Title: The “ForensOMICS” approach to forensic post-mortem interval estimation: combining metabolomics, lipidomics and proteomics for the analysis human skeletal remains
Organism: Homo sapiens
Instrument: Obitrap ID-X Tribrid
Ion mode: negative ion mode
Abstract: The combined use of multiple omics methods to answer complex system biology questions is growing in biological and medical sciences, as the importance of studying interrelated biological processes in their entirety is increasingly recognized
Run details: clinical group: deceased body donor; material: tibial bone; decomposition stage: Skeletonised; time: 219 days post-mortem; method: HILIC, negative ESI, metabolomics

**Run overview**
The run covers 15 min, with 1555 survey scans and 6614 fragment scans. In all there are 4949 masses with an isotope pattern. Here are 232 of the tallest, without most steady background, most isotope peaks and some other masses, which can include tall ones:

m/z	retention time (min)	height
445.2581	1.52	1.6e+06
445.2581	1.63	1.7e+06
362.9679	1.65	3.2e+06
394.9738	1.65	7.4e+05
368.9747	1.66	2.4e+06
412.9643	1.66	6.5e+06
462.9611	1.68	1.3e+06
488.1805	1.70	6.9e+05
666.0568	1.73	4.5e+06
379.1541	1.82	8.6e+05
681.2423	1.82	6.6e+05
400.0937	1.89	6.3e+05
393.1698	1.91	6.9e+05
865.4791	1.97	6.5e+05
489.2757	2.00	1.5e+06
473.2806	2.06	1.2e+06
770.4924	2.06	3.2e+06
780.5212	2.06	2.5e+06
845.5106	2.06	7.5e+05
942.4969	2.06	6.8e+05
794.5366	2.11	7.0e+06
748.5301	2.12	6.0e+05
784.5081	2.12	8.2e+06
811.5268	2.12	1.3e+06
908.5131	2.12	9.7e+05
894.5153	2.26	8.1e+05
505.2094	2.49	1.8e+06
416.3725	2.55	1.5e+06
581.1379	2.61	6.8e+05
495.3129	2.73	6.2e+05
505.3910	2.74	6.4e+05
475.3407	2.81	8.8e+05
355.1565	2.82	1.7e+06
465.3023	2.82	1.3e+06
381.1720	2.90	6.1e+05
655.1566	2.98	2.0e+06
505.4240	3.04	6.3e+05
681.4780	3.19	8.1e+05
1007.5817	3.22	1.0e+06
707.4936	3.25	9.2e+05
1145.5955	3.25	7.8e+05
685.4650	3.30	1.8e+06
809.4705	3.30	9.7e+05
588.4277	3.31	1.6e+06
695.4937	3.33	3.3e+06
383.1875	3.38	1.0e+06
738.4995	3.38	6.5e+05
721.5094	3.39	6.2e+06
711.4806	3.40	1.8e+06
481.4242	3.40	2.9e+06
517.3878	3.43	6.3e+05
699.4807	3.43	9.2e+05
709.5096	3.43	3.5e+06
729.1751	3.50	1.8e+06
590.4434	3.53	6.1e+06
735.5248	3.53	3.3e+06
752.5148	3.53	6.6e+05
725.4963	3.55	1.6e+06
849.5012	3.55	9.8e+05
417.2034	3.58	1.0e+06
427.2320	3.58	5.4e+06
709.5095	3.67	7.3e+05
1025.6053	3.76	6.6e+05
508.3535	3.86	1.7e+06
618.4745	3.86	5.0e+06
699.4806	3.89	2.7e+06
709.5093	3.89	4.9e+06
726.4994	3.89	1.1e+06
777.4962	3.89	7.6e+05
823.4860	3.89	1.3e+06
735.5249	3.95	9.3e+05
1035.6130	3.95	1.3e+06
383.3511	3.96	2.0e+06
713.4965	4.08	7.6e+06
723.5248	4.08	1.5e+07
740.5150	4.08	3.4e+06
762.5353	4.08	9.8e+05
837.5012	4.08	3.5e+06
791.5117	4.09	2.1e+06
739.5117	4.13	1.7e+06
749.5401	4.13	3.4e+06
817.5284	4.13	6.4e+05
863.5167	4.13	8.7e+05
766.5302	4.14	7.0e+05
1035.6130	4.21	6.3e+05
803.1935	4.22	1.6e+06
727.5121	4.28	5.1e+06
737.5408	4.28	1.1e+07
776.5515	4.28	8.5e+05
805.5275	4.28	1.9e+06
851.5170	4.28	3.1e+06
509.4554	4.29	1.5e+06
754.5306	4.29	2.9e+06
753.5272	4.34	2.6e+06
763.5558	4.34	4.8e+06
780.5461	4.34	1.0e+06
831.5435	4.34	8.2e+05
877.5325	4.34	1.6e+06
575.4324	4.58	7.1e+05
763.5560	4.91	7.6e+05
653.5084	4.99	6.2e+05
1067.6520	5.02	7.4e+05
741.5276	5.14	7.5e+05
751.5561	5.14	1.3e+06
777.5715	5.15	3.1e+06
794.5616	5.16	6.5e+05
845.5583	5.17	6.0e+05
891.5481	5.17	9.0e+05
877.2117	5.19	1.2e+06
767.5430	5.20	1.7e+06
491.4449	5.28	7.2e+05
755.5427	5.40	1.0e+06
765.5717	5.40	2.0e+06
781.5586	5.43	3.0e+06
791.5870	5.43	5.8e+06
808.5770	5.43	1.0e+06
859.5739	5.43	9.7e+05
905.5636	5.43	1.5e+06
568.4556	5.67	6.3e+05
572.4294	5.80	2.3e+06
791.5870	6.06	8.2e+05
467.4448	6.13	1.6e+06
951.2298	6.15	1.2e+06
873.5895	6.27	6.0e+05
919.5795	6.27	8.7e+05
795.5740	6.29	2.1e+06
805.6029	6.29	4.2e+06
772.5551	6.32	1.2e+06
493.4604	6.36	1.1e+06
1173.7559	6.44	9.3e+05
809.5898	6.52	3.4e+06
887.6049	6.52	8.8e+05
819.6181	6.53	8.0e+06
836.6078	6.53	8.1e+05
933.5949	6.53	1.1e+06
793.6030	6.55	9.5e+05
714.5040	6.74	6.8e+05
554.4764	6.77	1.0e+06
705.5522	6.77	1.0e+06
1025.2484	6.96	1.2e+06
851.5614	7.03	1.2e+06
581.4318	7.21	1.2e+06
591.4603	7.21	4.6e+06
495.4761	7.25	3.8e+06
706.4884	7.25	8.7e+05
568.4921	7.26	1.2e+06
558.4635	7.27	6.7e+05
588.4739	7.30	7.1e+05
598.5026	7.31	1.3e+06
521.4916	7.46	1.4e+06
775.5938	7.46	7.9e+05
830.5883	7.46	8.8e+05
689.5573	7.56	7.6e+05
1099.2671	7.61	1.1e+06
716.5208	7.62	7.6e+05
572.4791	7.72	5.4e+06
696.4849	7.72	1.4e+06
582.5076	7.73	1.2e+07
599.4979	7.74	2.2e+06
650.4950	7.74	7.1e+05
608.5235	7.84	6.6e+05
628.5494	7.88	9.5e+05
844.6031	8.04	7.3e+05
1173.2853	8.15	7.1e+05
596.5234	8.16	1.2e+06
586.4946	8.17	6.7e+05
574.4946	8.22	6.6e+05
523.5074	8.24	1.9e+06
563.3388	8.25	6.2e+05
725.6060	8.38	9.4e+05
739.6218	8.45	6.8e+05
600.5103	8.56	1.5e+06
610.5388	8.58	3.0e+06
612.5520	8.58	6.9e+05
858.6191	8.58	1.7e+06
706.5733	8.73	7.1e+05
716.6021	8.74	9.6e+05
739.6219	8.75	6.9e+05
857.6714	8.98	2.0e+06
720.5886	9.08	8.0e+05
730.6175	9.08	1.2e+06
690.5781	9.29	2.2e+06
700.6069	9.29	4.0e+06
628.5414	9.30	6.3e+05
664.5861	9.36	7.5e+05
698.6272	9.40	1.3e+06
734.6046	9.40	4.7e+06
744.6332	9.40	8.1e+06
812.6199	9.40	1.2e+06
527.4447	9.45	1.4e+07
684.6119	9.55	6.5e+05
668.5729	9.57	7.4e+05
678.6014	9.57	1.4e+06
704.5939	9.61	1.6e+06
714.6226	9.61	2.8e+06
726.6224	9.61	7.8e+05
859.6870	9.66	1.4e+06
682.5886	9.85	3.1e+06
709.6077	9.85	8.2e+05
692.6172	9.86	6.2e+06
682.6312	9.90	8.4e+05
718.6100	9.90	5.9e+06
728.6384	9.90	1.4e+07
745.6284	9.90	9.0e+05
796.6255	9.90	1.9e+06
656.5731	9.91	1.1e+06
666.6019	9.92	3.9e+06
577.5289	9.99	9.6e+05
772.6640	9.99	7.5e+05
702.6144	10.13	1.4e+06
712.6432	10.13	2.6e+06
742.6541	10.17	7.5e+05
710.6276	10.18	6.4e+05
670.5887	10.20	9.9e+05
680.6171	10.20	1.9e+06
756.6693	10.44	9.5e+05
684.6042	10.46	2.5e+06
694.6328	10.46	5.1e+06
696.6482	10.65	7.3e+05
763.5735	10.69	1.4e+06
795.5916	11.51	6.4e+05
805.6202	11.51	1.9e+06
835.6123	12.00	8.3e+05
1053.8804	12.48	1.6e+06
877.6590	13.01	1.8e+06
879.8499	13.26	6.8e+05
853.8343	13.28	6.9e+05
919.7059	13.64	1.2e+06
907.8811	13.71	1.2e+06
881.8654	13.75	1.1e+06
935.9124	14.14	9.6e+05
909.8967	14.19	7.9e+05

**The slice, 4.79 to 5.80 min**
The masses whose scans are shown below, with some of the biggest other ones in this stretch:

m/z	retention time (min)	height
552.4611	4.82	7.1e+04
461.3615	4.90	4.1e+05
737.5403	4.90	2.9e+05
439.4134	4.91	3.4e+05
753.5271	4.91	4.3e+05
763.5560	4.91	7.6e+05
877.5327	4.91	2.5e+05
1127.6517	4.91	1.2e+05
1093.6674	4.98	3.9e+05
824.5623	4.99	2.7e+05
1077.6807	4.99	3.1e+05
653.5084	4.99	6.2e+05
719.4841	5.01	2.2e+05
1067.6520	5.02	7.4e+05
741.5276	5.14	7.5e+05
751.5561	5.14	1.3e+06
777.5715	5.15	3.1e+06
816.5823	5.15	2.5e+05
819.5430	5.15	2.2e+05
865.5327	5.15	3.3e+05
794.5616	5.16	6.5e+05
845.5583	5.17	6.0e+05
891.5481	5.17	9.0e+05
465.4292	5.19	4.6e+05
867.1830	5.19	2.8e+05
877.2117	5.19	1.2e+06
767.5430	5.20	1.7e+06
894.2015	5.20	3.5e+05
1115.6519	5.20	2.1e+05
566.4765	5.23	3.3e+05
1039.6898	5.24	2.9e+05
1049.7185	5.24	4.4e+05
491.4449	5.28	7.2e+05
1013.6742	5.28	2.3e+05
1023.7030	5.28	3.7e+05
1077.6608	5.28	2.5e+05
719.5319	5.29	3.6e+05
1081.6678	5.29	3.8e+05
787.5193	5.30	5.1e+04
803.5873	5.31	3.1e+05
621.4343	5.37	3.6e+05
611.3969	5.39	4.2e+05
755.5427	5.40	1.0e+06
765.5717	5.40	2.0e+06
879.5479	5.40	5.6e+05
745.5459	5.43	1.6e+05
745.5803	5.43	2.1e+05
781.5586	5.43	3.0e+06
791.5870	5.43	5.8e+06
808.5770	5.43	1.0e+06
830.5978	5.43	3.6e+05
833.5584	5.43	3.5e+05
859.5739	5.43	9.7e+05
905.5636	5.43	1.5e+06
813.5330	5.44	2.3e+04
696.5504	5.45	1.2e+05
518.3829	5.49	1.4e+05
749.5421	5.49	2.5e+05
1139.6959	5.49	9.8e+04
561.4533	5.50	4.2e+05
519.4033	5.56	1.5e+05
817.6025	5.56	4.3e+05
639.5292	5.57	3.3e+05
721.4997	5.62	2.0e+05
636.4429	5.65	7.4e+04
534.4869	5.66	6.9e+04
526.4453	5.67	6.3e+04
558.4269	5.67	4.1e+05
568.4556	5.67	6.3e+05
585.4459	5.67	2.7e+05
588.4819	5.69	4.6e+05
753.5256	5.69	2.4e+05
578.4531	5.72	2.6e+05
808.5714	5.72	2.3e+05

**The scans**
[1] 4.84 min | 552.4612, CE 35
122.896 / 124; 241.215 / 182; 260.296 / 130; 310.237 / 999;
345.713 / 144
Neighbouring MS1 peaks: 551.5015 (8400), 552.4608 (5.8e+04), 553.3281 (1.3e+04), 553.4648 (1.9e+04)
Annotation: C33H62NO5-; most likely C33H63NO5 as [M-H]-. No structure assigned. (p = 0.73). Class: Carboxylic acids and derivatives.
Ranked candidates for C33H63NO5 [M-H]-:
Topostin B-553, CCCCCCCCCCCCCC(CC(=O)NCC(=O)O)OC(=O)CCCCCCCCCCCC(C)C (27%)
NAGly 15:0/16:0, CCCCCCCCCCCCCCC(=O)OC(CCCCCCCC)CCCCCCC(=O)NCC(=O)O (21%)
CC(C)CCCCCCCCCCCC(=O)OC(CCCCCCCCCCC(C)C)CC(=O)NCC(=O)O (4%)
none of these (48%)
Peaks:
241.215: C15H29O2-
310.237: C18H32NO3-

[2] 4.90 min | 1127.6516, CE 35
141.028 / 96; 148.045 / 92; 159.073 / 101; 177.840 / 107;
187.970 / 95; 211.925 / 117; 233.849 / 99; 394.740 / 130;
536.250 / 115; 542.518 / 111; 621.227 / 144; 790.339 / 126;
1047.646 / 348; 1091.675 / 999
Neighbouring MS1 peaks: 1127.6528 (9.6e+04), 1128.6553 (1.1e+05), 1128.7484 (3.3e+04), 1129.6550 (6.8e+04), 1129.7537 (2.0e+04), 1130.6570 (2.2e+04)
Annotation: Losses from the precursor: HCl to 1091.675. No confident formula. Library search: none.

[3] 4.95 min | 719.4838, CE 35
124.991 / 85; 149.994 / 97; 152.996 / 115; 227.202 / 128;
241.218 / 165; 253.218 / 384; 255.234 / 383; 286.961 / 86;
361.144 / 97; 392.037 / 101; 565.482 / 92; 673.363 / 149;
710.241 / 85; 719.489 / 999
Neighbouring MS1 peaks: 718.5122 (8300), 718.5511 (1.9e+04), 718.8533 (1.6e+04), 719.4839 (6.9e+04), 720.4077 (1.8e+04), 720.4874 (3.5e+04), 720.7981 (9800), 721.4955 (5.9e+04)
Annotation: Lipid: PG 16:0_16:1 (C38H73O10P, [M-H]-).
Peaks:
152.996: C3H6O5P-
227.202: C14H27O2-
241.218: C15H29O2-
253.218: C16H29O2-
255.234: C16H31O2-
565.482: C35H65O5-
719.489: C38H72O10P- (precursor)

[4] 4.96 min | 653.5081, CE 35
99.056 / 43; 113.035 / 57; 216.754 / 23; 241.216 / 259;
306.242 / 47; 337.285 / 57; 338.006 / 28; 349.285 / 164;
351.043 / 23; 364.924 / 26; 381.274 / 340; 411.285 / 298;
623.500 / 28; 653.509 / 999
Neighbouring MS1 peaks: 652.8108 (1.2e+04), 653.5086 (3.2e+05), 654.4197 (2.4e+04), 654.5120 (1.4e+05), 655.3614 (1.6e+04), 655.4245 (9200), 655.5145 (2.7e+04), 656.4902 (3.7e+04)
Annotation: The ion is C37H69N2O7-. (p = 1.00). Class: Carboxylic acids and derivatives.
Peaks:
99.056: C4H7N2O-
113.035: C4H5N2O2-
241.216: C15H29O2-
306.242: C19H32NO2-
337.285: C20H37N2O2-
349.285: C21H37N2O2-
381.274: C21H37N2O4-
411.285: C22H39N2O5-
623.500: C36H67N2O6-
653.509: C37H69N2O7- (precursor)

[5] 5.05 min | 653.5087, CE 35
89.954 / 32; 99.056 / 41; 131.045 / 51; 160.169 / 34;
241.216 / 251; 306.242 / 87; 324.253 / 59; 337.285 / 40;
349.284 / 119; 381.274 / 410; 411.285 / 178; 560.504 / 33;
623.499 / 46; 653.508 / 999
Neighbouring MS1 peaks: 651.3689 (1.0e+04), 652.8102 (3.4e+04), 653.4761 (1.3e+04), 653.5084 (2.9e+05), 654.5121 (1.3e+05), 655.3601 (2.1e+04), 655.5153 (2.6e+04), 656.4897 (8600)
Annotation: C37H69N2O7-; most likely C37H70N2O7 as [M-H]-. No structure assigned. (p = 0.98).
Ranked candidates for C37H70N2O7 [M-H]-:
CC(C)CCCCCCCCCCCC(=O)OC(CCCCCCCCCCCC(C)C)CC(=O)NCC(=O)NC(CO)C(=O)O (48%)
CCCC(C)CCCCCCCCCC(CC(=O)NCC(=O)NC(CO)C(=O)O)OC(=O)CCCCCCCCCCCC(C)C (9%)
NAGlySer 15:0/17:0, CCCCCCCCCCCCCCC(=O)OC(CCCCCCCC)CCCCCCCC(=O)NCC(=O)NC(CO)C(=O)O (8%)
none of these (35%)
Peaks:
99.056: C4H7N2O-
131.045: C4H7N2O3-
160.169: C9H22NO-
241.216: C15H29O2-
306.242: C19H32NO2-
324.253: C19H34NO3-
337.285: C20H37N2O2-
349.284: C21H37N2O2-
381.274: C21H37N2O4-
411.285: C22H39N2O5-
560.504: C36H66NO3-
623.499: C36H67N2O6-
653.508: C37H69N2O7- (precursor)

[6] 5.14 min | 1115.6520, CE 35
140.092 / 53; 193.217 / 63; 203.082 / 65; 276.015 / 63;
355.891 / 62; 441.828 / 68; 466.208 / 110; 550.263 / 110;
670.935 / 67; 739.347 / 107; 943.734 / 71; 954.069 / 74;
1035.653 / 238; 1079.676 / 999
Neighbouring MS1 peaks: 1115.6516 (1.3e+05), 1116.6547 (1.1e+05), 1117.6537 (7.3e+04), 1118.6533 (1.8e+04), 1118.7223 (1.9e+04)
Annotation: Losses from the precursor: HCl to 1079.676. No confident formula. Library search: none.

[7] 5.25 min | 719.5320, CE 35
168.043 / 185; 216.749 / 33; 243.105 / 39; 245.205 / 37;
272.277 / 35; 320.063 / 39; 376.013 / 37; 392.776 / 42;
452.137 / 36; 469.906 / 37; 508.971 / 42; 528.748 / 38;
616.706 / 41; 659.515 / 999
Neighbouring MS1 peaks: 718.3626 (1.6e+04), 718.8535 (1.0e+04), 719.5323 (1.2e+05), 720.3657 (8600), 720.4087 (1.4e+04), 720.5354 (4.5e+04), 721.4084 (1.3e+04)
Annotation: sphingomyelin; SM 32:1;O2; C37H75N2O6P; [M+HCOO]-. Sum composition; the individual chains are not resolved.

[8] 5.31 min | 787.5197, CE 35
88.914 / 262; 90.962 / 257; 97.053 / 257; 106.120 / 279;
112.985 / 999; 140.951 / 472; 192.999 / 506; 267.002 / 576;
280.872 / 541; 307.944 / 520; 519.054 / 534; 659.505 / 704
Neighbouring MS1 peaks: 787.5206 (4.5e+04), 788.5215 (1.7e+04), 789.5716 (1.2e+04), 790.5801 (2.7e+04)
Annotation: Comes out with scan 7, and together they fit one molecule, C37H75N2O6P, as [M+HCOO]- there and [M+HCOO+HCOONa]- here. The ion is then C39H77N2NaO10P-.

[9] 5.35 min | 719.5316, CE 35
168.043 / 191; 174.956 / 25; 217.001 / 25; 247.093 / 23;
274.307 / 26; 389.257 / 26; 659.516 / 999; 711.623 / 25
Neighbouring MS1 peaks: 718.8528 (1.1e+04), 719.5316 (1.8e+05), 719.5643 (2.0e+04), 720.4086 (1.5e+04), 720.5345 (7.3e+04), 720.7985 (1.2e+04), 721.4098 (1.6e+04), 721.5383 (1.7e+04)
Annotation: SM 32:1;O2, C37H75N2O6P, [M+HCOO]-; sphingomyelin by its class-specific fragments.

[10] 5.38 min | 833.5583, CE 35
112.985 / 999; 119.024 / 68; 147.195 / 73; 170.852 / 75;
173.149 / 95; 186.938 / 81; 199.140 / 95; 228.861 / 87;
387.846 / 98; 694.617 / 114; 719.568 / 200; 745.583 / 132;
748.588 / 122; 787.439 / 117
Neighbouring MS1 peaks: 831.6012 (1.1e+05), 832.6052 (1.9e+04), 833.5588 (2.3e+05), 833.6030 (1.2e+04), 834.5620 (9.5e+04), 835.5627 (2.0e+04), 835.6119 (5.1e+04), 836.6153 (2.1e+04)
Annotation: Tentative composition C43H78N4NaO10-. This ion alone may not settle the call. (p = 0.69).
Peaks:
112.985: C2H2NaO4-

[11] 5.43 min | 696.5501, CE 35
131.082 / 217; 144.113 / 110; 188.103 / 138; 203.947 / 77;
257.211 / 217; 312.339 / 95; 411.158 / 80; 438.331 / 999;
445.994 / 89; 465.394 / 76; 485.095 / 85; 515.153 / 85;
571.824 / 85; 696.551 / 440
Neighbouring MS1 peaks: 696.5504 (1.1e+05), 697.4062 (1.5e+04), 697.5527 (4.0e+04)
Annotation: Tentative composition C39H74N3O7-. (p = 0.69).
Peaks:
131.082: C5H11N2O2-
144.113: C6H14N3O-
188.103: C7H14N3O3-
257.211: C15H29O3-
312.339: C19H42N3-
438.331: C24H44N3O4-
465.394: C29H53O4-
696.551: C39H74N3O7- (precursor)

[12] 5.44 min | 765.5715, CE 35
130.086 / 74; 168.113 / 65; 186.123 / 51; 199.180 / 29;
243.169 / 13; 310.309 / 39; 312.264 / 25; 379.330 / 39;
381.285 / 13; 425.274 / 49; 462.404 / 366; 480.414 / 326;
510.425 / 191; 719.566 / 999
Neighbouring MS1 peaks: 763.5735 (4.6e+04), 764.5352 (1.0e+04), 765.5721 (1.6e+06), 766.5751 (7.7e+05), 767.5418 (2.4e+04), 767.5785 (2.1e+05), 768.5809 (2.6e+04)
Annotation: Tentative composition C42H77N4O8-. (p = 0.71).
Peaks:
130.086: C6H12NO2-
168.113: C8H14N3O-
186.123: C8H16N3O2-
425.274: C21H37N4O5-
462.404: C28H52N3O2-
480.414: C28H54N3O3-
719.566: C41H75N4O6-

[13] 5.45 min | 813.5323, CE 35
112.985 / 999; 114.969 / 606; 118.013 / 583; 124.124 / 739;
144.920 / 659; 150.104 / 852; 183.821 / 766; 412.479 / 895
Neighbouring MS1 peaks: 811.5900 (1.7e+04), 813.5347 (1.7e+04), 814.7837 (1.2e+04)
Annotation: Tentative composition C41H79N2NaO10P-. This ion alone may not settle the call. (p = 0.56).
Peaks:
112.985: C2H2NaO4-

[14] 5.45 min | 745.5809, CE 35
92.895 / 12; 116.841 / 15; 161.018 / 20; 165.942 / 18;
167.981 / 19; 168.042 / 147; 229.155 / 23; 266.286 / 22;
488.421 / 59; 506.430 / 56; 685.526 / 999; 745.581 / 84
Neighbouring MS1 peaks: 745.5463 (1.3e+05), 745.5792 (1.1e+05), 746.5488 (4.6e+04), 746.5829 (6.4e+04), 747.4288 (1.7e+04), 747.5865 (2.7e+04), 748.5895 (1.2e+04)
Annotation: Candidate ion formulas, none certain: C41H82N2O7P-, score 0.14. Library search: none. The spectrum may be mixed.

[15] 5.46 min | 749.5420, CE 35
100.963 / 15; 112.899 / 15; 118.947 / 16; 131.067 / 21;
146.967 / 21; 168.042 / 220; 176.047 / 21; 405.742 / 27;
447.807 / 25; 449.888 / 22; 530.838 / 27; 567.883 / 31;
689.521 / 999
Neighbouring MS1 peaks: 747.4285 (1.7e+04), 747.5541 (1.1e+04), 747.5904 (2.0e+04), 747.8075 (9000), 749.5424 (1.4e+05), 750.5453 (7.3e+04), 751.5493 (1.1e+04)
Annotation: Tentative composition C39H78N2O9P-. (p = 0.71).
Peaks:
168.042: C4H11NO4P-
689.521: C37H74N2O7P-

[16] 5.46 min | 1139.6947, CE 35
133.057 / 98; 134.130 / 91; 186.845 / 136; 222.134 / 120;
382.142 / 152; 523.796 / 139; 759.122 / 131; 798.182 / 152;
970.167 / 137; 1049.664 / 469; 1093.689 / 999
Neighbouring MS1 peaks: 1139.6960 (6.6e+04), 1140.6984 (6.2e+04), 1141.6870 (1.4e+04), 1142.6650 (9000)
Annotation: Losses from the precursor: CH2O2 to 1093.689. No confident formula. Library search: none.

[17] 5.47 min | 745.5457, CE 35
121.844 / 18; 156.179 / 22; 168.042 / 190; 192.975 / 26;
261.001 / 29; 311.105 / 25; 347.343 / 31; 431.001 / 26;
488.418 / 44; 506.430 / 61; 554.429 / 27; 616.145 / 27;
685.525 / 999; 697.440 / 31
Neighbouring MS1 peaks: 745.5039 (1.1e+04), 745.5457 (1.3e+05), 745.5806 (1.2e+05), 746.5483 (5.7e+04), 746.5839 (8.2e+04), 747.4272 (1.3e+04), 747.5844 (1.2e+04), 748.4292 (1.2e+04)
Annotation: [M+HCOO]- of SM 34:2;O2, C39H77N2O6P. (p = 0.95).
Peaks:
168.042: C4H11NO4P-
506.430: C28H61NO4P-
685.525: C38H74N2O6P-

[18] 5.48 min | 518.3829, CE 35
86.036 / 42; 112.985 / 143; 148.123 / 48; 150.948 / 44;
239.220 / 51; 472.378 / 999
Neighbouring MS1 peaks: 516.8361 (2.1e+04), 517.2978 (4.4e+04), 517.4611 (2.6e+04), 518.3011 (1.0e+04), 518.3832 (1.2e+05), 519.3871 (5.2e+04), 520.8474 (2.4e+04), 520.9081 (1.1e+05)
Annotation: Tentative composition C31H52NO5-. A better scan would help confirm this. (p = 0.74).
Peaks:
472.378: C30H50NO3-

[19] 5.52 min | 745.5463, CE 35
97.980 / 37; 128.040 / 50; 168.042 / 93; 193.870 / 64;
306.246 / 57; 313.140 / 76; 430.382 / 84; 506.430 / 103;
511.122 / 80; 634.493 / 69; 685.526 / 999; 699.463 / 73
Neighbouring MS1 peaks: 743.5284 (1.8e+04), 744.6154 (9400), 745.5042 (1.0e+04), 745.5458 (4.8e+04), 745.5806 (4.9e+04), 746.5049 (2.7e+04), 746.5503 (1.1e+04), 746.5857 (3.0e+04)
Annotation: [M+HCOO]- of SM 34:2;O2, C39H77N2O6P. (p = 0.92).
Peaks:
168.042: C4H11NO4P-
506.430: C28H61NO4P-
634.493: C38H69NO4P-
685.526: C38H74N2O6P-

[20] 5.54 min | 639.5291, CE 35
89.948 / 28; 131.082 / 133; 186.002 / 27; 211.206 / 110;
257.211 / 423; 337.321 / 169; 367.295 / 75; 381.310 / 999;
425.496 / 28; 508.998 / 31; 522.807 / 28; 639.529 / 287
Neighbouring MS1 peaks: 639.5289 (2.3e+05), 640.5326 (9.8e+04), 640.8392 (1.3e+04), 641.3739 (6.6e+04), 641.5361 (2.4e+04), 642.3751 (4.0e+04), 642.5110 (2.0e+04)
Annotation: Tentative composition C37H71N2O6-. (p = 0.81).
Peaks:
131.082: C5H11N2O2-
211.206: C14H27O-
257.211: C15H29O3-
337.321: C21H41N2O-
367.295: C21H39N2O3-
381.310: C22H41N2O3-
639.529: C37H71N2O6- (precursor)

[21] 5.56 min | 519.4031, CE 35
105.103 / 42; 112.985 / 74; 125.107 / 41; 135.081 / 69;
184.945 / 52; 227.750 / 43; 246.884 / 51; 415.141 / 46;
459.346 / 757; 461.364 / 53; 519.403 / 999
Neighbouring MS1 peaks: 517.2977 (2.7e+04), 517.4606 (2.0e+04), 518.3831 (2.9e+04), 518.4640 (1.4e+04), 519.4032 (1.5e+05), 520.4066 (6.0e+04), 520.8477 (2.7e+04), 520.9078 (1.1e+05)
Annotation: Tentative composition C32H55O5-. A better scan would help confirm this. (p = 0.71).
Peaks:
135.081: C9H11O-
459.346: C29H47O4-
461.364: C29H49O4-
519.403: C32H55O5- (precursor)

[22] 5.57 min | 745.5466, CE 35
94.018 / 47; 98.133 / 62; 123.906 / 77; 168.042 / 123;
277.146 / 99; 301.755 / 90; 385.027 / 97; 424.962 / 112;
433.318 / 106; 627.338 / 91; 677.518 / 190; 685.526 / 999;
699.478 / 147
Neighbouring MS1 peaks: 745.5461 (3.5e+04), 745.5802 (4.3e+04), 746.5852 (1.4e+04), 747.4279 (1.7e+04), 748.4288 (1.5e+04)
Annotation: [M+HCOO]- of SM 34:2;O2, C39H77N2O6P. (p = 0.92).
Peaks:
168.042: C4H11NO4P-
677.518: C36H74N2O7P-
685.526: C38H74N2O6P-

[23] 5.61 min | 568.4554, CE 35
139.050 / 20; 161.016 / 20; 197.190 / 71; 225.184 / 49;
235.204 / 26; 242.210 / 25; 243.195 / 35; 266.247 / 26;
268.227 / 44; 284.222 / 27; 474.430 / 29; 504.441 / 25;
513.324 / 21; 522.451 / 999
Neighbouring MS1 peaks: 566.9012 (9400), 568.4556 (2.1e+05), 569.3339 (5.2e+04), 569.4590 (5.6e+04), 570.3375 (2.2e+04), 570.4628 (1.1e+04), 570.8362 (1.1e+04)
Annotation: The ion is C33H62NO6-. (p = 1.00).
Peaks:
197.190: C13H25O-
225.184: C14H25O2-
268.227: C16H30NO2-
522.451: C32H60NO4-

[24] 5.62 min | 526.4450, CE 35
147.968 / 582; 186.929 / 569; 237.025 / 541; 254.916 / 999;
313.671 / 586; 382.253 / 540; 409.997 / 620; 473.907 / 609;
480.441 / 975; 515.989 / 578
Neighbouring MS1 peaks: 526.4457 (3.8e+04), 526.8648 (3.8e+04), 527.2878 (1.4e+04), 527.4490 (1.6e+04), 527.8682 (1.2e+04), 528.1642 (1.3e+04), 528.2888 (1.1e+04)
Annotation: The ion is C31H60NO5-. A better scan would help confirm this. Much of the strong signal is not assigned to this ion.

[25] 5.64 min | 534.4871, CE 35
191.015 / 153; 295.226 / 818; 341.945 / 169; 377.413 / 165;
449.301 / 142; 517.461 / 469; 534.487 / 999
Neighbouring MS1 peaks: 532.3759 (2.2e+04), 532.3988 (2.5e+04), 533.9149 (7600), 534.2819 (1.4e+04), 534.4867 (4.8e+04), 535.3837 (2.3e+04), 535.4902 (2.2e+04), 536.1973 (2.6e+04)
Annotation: Level 4: C34H65NO3 | [M-H]-.
Peaks:
295.226: C18H31O3-
377.413: C27H53-
517.461: C34H61O3-
534.487: C34H64NO3- (precursor)

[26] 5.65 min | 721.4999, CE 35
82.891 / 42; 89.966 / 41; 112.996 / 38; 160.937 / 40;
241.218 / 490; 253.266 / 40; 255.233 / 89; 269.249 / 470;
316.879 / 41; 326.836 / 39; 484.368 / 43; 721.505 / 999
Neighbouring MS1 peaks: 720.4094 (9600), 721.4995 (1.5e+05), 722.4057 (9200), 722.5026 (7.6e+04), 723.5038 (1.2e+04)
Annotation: C38H74O10P-; most likely C38H75O10P as [M-H]-. No structure assigned. (p = 0.96). Class: Glycerophospholipids.
Peaks:
241.218: C15H29O2-
255.233: C16H31O2-
269.249: C17H33O2-
721.505: C38H74O10P- (precursor)

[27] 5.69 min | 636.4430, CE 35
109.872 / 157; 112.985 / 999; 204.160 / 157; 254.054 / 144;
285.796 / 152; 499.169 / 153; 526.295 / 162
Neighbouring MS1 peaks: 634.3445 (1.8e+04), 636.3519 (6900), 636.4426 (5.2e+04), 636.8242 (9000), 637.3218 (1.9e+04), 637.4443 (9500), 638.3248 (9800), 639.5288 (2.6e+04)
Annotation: Comes out with scan 23, and together they fit one molecule, C32H61NO4, as [M+HCOO]- there and [M+HCOO+HCOONa]- here. The ion is then C34H63NNaO8-.
Peaks:
112.985: C2H2NaO4-
204.160: C10H22NO3-

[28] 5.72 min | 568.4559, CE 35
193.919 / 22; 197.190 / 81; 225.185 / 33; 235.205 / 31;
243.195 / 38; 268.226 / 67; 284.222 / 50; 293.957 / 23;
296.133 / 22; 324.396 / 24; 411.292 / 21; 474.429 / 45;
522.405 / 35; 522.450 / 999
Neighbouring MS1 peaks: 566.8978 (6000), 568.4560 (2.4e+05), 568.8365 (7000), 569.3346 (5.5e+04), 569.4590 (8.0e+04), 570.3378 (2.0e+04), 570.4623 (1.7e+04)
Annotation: The ion is C33H62NO6-. (p = 1.00).
Peaks:
197.190: C13H25O-
268.226: C16H30NO2-
284.222: C16H30NO3-
474.429: C31H56NO2-
522.450: C32H60NO4-

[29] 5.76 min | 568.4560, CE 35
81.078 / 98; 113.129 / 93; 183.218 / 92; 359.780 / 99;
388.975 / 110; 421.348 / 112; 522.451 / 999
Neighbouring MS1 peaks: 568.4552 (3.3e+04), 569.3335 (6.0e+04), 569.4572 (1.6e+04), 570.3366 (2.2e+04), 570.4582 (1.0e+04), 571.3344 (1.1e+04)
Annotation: Tentative composition C33H62NO6-. (p = 0.65).
Peaks:
522.451: C32H60NO4-

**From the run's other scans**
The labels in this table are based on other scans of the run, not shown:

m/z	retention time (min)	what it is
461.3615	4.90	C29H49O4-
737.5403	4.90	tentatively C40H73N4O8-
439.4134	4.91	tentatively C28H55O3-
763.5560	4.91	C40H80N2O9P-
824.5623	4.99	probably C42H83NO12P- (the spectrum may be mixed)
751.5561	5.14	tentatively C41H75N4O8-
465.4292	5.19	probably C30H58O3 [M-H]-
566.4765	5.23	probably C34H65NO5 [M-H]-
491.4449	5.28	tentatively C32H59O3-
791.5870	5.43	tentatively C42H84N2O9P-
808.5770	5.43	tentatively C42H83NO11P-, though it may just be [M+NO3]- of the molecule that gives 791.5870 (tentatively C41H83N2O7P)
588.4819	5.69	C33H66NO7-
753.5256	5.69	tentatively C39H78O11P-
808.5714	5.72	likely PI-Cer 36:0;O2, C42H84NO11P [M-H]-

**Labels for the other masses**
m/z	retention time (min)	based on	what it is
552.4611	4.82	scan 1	probably C33H63NO5 [M-H]-
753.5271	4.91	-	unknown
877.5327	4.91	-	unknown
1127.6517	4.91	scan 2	unknown
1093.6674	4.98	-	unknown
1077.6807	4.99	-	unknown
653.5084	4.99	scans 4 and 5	probably C37H70N2O7 [M-H]-
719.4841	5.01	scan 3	PG 16:0_16:1 or its isomer BMP, C38H73O10P [M-H]-
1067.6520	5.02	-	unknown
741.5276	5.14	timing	probably [M+Cl]- of the molecule that gives 751.5561 (tentatively C40H74N4O6)
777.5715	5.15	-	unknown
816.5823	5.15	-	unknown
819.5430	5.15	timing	probably [M+HCOO+HCOONa]- of the molecule that gives 751.5561 (tentatively C40H74N4O6)
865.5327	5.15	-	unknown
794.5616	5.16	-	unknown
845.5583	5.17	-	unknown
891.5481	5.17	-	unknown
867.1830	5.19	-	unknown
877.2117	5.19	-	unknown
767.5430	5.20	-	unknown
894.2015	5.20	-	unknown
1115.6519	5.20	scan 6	unknown
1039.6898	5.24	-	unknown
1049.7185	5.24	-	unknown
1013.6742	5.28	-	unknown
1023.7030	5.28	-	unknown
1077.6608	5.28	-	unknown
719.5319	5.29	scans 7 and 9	SM 32:1;O2, C37H75N2O6P [M+HCOO]-
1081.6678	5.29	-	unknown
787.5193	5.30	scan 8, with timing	probably [M+HCOO+HCOONa]- of the molecule that gives 719.5319 (SM 32:1;O2)
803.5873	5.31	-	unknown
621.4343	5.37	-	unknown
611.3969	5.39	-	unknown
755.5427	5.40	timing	probably [M+Cl]- of the molecule that gives 765.5717 (tentatively C41H76N4O6)
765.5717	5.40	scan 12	tentatively C42H77N4O8-, which with 755.5427 and 833.5584 fits [M+HCOO]- of C41H76N4O6
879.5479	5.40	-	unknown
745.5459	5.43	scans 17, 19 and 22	SM 34:2;O2, C39H77N2O6P [M+HCOO]-
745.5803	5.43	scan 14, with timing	probably [M-H]- of the molecule that gives 791.5870 (tentatively C41H83N2O7P)
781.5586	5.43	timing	probably [M+Cl]- of the molecule that gives 791.5870 (tentatively C41H83N2O7P)
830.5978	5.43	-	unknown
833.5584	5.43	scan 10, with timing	probably [M+HCOO+HCOONa]- of the molecule that gives 765.5717 (tentatively C41H76N4O6)
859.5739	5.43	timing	probably [M+HCOO+HCOONa]- of the molecule that gives 791.5870 (tentatively C41H83N2O7P)
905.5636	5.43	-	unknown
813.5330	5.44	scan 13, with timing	probably [M+HCOO+HCOONa]- of the molecule that gives 745.5459 (SM 34:2;O2)
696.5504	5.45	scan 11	tentatively C39H74N3O7-
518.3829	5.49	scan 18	tentatively C31H52NO5-
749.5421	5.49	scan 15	tentatively C39H78N2O9P-
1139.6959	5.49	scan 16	unknown
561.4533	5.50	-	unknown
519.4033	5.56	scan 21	tentatively C32H55O5-
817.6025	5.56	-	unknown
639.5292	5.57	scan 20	tentatively C37H71N2O6-
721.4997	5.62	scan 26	probably C38H75O10P [M-H]-
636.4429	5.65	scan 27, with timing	probably [M+HCOO+HCOONa]- of the molecule that gives 568.4556 (C32H61NO4)
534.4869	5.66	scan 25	probably C34H65NO3 [M-H]-
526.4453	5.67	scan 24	probably C31H60NO5- (the spectrum may be mixed)
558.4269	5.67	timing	probably [M+Cl]- of the molecule that gives 568.4556 (C32H61NO4)
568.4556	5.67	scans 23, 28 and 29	C33H62NO6-, which with 558.4269, 585.4459 and 636.4429 fits [M+HCOO]- of C32H61NO4
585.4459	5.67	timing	probably [M+NO3]- of the molecule that gives 568.4556 (C32H61NO4)
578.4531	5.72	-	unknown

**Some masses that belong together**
- At 5.14 min, 3 masses probably come from one molecule, C40H74N4O6: 751.5561 [M+HCOO]-, 741.5276 [M+Cl]- and 819.5430 [M+HCOO+HCOONa]-.
- At 5.29 min, 2 masses probably come from one molecule, SM 32:1;O2 (C37H75N2O6P): 719.5319 [M+HCOO]- and 787.5193 [M+HCOO+HCOONa]-.
- At 5.40 min, 3 masses probably come from one molecule, C41H76N4O6: 765.5717 [M+HCOO]-, 755.5427 [M+Cl]- and 833.5584 [M+HCOO+HCOONa]-.
- At 5.43 min, 2 masses probably come from one molecule, SM 34:2;O2 (C39H77N2O6P): 745.5459 [M+HCOO]- and 813.5330 [M+HCOO+HCOONa]-.
- At 5.43 min, 4 masses probably come from one molecule, C41H83N2O7P: 791.5870 [M+HCOO]-, 745.5803 [M-H]-, 781.5586 [M+Cl]- and 859.5739 [M+HCOO+HCOONa]-.
- At 5.67 min, 4 masses probably come from one molecule, C32H61NO4: 568.4556 [M+HCOO]-, 558.4269 [M+Cl]-, 585.4459 [M+NO3]- and 636.4429 [M+HCOO+HCOONa]-.